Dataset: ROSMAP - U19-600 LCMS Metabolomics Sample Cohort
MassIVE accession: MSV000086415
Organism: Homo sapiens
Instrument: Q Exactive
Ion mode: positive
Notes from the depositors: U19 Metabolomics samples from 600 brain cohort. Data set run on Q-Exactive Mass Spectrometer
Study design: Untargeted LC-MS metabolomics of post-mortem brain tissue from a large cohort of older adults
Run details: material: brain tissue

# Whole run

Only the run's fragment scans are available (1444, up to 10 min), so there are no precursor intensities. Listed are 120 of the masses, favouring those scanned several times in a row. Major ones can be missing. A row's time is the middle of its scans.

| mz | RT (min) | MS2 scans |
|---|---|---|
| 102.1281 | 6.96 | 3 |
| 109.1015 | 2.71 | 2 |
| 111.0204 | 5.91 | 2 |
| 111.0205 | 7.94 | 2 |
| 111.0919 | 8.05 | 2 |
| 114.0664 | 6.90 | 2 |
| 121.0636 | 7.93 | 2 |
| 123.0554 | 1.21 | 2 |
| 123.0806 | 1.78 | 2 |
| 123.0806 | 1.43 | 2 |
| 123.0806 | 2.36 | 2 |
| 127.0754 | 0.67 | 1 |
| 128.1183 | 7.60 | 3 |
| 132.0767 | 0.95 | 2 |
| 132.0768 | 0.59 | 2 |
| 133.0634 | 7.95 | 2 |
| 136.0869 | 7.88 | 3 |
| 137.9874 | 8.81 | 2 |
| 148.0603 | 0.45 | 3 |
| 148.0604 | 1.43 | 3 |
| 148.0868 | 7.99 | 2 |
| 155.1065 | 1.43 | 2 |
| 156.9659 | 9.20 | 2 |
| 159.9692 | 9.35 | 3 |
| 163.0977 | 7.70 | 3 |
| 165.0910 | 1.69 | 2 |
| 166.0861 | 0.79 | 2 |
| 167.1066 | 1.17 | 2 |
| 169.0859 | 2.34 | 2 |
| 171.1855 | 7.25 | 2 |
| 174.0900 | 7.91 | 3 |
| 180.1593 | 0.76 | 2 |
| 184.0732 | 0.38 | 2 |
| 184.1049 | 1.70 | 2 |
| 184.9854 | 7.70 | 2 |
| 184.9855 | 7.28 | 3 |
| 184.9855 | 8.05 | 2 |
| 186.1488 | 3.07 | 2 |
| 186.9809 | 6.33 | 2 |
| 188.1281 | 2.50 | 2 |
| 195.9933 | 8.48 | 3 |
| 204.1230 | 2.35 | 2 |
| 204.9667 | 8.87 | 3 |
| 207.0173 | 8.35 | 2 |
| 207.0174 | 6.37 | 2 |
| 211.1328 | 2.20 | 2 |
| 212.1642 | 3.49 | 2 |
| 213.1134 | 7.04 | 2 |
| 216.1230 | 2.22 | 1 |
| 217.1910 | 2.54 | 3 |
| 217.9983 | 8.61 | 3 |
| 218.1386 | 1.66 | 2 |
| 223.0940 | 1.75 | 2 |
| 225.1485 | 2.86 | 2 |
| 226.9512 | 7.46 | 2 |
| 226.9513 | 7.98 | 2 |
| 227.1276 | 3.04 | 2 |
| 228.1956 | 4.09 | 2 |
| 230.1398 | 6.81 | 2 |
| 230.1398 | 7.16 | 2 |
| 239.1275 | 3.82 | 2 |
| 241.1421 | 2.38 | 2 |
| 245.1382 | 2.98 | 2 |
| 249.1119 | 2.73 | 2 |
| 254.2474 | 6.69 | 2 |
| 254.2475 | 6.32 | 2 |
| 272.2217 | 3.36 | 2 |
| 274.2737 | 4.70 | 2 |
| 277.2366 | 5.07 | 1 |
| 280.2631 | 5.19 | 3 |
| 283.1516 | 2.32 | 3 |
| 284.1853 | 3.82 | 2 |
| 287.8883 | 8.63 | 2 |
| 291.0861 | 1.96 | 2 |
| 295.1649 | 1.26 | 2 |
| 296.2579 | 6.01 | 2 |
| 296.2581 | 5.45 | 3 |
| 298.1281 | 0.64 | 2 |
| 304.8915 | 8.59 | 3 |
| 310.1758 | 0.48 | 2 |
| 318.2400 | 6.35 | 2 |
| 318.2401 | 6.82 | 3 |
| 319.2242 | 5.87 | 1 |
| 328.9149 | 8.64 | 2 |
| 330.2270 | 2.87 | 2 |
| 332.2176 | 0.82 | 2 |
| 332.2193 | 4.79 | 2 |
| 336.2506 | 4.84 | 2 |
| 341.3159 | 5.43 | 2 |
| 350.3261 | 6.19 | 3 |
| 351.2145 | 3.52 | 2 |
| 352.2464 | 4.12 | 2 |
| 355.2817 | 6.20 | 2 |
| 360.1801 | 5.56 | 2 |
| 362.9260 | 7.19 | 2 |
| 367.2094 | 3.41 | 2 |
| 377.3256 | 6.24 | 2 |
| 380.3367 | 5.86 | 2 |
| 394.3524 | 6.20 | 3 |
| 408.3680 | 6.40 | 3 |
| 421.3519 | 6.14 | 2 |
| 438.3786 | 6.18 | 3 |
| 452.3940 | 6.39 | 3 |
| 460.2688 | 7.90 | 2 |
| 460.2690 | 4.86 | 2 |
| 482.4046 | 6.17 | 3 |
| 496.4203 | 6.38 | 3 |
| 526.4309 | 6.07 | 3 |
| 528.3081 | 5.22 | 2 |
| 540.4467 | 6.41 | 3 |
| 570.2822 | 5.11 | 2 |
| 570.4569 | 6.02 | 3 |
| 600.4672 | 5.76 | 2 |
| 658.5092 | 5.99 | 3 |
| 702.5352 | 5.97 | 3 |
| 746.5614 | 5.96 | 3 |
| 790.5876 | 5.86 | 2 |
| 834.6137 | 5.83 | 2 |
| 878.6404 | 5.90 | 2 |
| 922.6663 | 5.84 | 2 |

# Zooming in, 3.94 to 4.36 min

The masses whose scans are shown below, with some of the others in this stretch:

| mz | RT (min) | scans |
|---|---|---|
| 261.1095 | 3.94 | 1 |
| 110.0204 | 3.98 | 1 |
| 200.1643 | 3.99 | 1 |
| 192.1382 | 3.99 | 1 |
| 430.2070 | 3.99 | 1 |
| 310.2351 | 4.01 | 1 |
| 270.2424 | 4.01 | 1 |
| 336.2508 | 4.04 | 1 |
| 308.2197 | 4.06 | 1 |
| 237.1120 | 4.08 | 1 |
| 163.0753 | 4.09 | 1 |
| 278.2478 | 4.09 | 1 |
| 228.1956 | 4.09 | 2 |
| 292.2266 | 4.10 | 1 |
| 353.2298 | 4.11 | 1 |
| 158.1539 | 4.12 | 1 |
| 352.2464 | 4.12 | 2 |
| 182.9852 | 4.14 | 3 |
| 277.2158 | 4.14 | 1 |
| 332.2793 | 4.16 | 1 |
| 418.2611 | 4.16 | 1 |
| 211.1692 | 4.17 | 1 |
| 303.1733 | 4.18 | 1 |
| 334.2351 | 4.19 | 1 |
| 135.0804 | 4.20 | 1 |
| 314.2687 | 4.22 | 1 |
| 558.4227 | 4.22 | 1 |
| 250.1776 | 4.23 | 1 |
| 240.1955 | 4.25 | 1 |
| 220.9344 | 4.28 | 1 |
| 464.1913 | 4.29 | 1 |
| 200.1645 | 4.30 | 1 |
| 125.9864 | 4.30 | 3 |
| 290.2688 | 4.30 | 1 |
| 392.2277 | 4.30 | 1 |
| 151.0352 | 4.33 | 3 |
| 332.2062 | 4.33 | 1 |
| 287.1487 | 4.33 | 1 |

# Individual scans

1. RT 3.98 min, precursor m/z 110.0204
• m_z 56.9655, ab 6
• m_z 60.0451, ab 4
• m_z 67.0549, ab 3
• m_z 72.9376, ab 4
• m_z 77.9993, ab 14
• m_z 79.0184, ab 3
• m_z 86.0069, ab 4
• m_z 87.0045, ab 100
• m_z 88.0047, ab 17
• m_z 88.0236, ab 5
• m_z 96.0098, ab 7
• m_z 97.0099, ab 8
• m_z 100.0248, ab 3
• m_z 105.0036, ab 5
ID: Reads as inorganic or metal-containing ion. A better scan would help confirm this.

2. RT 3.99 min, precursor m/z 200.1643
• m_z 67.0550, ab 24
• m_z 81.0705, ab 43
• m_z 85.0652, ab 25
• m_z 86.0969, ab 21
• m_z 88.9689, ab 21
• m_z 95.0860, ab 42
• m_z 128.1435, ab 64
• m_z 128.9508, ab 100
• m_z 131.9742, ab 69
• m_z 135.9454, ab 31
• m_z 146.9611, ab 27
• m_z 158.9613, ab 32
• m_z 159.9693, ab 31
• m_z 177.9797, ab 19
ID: Tentative composition C11H22NO2+. Much of the strong signal is not assigned to this ion.

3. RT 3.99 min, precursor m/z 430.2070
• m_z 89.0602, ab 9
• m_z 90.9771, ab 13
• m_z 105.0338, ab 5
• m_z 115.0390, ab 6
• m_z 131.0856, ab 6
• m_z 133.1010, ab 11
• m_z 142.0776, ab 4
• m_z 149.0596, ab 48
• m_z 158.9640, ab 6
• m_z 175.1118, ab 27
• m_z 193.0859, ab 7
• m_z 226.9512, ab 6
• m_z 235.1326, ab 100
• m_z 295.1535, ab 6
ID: Likely formula C20H28O9 ([M+NH4]+, ion C20H32NO9+). Class: Benzene and substituted derivatives. A better scan would help confirm this.
Chance of each structure for C20H28O9 [M+NH4]+: O=C(CCCC(=O)OCCOCCOC(=O)c1ccccc1)OCCOCCO (in silico) (0.11) | something else (0.89)
Fragment ions: 89.0602 = C4H9O2+ | 105.0338 = C7H5O+ | 115.0390 = C5H7O3+ | 131.0856 = C10H11+ | 133.1010 = C10H13+ | 149.0596 = C9H9O2+ | 175.1118 = C12H15O+ | 193.0859 = C11H13O3+ | 235.1326 = C14H19O3+ loss of C6H13NO6 | 295.1535 = C16H23O5+ loss of C4H9NO4

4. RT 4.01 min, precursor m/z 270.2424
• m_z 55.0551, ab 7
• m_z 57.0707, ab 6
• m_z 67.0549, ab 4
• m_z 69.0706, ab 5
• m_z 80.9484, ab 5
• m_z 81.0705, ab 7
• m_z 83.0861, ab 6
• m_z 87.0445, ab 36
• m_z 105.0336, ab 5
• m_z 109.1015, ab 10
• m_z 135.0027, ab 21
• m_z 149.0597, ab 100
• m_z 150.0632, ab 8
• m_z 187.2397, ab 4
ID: The ion is C16H32NO2+. Much of the strong signal is not assigned to this ion.

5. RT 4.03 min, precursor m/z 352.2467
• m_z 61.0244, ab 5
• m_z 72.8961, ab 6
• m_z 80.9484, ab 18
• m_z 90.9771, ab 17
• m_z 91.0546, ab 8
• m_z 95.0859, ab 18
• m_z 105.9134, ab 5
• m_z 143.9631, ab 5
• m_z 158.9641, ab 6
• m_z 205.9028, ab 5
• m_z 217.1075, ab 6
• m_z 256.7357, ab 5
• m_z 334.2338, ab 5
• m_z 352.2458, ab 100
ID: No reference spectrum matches. No formula scored well. Low-mass fragments fit 95.0859 C7H11+, 91.0546 C7H7+. Commonly read as 91.0546 (benzyl or tropylium), though other structures fit.

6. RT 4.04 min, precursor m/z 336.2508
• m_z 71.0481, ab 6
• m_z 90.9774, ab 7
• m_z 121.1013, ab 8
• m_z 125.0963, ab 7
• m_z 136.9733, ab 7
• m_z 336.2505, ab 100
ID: The ion is C18H35NNaO3+. This ion alone may not settle the call.

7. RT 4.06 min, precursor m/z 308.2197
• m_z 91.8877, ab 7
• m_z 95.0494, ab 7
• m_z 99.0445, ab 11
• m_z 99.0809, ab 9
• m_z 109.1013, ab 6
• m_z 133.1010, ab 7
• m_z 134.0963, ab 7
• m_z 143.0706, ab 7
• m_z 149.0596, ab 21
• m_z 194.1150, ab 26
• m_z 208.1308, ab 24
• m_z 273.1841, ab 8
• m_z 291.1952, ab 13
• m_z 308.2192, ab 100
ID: Tentative composition C16H31NNaO3+. A better scan would help confirm this.
Fragment ions: 95.0494 = C6H7O+ | 99.0445 = C5H7O2+ | 99.0809 = C6H11O+ | 109.1013 = C8H13+ loss of C8H18NNaO3 | 133.1010 = C10H13+ | 134.0963 = C9H12N+ | 143.0706 = C7H11O3+ loss of C9H20NNa | 194.1150 = C9H17NNaO2+ loss of C7H14O | 208.1308 = C10H19NNaO2+ loss of C6H12O | 308.2192 = precursor

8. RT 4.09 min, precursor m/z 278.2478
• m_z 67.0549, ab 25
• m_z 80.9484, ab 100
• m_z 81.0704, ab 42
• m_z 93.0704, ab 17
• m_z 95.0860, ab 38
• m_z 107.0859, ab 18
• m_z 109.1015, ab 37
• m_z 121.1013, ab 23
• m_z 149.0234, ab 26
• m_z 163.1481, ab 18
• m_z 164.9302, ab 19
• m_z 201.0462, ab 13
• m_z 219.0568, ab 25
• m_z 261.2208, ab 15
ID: Tentative composition C18H32NO+.
Fragment ions: 67.0549 = C5H7+ | 81.0704 = C6H9+ loss of C12H23NO | 93.0704 = C7H9+ loss of C11H23NO | 95.0860 = C7H11+ loss of C11H21NO | 107.0859 = C8H11+ loss of C10H21NO | 109.1015 = C8H13+ loss of C10H19NO | 121.1013 = C9H13+ loss of C9H19NO | 163.1481 = C12H19+ loss of C6H13NO | 261.2208 = C18H29O+ loss of NH3

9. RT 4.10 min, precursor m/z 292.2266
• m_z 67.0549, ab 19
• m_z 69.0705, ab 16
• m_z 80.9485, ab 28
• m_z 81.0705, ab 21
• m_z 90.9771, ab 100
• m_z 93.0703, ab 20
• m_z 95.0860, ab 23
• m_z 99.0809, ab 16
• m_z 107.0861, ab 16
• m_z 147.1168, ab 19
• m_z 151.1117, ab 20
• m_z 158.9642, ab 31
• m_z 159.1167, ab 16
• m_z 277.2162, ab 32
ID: Tentative composition C18H30NO2+. This ion alone may not settle the call.
Fragment ions: 67.0549 = C5H7+ | 69.0705 = C5H9+ | 81.0705 = C6H9+ | 93.0703 = C7H9+ loss of C11H21NO2 | 95.0860 = C7H11+ loss of C11H19NO2 | 99.0809 = C6H11O+ loss of C12H19NO | 107.0861 = C8H11+ loss of C10H19NO2 | 147.1168 = C11H15+ loss of C7H15NO2 | 151.1117 = C10H15O+ loss of C8H15NO | 159.1167 = C12H15+ loss of C6H15NO2

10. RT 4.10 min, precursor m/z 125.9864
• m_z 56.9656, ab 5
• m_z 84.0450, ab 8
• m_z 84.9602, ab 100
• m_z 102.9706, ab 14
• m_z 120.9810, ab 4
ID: Likely calcium adduct ion: CaC3H4NO2+.

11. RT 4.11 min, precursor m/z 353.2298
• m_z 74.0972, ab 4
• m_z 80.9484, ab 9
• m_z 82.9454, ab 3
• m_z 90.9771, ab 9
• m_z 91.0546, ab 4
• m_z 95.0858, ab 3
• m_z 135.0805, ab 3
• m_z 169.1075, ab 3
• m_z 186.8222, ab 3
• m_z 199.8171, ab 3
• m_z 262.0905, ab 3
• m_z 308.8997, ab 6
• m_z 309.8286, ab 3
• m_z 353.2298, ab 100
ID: The ion is C18H34NaO5+. This ion alone may not settle the call.

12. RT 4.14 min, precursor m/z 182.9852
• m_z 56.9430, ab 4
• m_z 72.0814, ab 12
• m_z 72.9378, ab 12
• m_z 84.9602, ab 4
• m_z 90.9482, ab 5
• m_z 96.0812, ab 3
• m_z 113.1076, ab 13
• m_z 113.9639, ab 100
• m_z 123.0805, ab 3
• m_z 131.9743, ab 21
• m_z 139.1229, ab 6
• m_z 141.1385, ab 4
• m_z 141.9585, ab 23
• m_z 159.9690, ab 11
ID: Reads as inorganic or metal-containing ion.

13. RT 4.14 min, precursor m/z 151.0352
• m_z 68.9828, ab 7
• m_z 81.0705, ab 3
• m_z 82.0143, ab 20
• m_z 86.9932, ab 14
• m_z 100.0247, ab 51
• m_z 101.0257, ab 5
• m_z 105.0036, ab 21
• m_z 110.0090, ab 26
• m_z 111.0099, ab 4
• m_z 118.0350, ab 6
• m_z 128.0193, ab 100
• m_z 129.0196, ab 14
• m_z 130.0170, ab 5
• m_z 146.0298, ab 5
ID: Likely magnesium adduct ion: MgC5H7N2O2+.

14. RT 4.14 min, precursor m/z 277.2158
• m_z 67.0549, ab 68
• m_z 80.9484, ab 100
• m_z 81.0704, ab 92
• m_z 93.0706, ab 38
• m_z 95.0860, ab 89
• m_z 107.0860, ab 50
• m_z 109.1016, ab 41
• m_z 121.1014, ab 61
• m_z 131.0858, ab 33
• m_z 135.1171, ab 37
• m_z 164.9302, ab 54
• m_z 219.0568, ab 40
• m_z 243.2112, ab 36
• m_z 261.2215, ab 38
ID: The ion is C18H29O2+.
Fragment ions: 67.0549 = C5H7+ | 81.0704 = C6H9+ loss of C12H20O2 | 93.0706 = C7H9+ loss of C11H20O2 | 95.0860 = C7H11+ loss of C11H18O2 | 107.0860 = C8H11+ loss of C10H18O2 | 109.1016 = C8H13+ loss of C10H16O2 | 121.1014 = C9H13+ loss of C9H16O2 | 131.0858 = C10H11+ loss of C8H18O2 | 135.1171 = C10H15+ loss of C8H14O2

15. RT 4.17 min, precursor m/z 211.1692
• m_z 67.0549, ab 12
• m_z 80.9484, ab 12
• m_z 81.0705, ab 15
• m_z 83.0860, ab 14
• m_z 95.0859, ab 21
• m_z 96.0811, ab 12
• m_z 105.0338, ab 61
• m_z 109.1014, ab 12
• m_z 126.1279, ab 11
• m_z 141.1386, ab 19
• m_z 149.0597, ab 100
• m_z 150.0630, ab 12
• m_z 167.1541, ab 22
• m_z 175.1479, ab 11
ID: Likely formula C13H22O2 ([M+H]+, ion C13H23O2+). Much of the strong signal is not assigned to this ion.

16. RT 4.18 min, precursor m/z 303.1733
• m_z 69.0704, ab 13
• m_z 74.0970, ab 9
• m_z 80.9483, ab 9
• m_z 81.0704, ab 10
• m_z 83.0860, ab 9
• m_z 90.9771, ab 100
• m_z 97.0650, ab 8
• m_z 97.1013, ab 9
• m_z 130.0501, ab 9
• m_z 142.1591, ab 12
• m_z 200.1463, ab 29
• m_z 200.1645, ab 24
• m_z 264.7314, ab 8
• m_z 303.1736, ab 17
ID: The ion is C14H27N2O3S+. A better scan would help confirm this.

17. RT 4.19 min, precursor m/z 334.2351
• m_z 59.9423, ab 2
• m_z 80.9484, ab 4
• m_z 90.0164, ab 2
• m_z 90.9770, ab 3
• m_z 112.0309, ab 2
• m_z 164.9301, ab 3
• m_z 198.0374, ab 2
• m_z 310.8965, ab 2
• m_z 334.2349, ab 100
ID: Tentative composition C18H33NNaO3+. A better scan would help confirm this.

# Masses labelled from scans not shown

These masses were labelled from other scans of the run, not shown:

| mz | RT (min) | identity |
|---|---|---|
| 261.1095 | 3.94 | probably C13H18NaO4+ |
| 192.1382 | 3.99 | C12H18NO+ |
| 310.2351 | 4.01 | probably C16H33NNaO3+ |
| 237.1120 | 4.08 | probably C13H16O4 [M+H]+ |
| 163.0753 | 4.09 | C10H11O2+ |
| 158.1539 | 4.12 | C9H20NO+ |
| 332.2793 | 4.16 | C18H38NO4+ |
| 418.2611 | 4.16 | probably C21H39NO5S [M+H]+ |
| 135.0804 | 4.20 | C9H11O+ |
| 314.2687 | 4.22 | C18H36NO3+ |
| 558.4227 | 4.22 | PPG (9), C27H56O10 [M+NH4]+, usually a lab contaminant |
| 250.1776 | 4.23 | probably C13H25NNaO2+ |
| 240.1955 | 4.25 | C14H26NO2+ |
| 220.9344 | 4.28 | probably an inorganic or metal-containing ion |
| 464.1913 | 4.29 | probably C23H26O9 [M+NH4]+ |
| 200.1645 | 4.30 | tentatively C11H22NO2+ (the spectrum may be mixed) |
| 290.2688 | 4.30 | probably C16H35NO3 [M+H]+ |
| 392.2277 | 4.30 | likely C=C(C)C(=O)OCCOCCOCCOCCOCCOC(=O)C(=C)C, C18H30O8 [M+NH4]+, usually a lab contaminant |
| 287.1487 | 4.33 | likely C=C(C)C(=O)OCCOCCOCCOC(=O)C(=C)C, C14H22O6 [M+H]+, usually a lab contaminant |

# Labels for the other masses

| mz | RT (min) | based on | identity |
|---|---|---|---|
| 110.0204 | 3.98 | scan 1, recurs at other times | probably an inorganic or metal-containing ion (perhaps background, or a peak's tail) |
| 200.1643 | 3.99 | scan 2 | tentatively C11H22NO2+ (the spectrum may be mixed) |
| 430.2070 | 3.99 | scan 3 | probably C20H28O9 [M+NH4]+ |
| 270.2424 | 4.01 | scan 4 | probably C16H32NO2+ (the spectrum may be mixed) |
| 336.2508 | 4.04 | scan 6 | probably C18H35NNaO3+ |
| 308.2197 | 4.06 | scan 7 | tentatively C16H31NNaO3+ |
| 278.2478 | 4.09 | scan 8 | tentatively C18H32NO+ |
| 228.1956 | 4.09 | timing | probably [M+NH4]+ of the molecule that gives 211.1692 (C13H22O2) |
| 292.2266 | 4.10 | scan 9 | tentatively C18H30NO2+ |
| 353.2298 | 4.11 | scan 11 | probably C18H34NaO5+ |
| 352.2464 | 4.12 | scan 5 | unlabelled |
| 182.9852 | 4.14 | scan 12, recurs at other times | probably an inorganic or metal-containing ion (perhaps background, or a peak's tail) |
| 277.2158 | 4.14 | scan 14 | C18H29O2+ |
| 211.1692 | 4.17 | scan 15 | probably C13H22O2 [M+H]+ (the spectrum may be mixed) |
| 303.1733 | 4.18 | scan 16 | probably C14H27N2O3S+ |
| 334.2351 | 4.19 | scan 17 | tentatively C18H33NNaO3+ |
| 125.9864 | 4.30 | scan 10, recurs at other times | probably a calcium adduct ion (perhaps background, or a peak's tail) |
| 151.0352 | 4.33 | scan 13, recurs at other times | probably a magnesium adduct ion (perhaps background, or a peak's tail) |
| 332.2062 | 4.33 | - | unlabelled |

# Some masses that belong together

- At 4.17 min, 2 masses probably come from one molecule, C13H22O2: 211.1692 [M+H]+ and 228.1956 [M+NH4]+.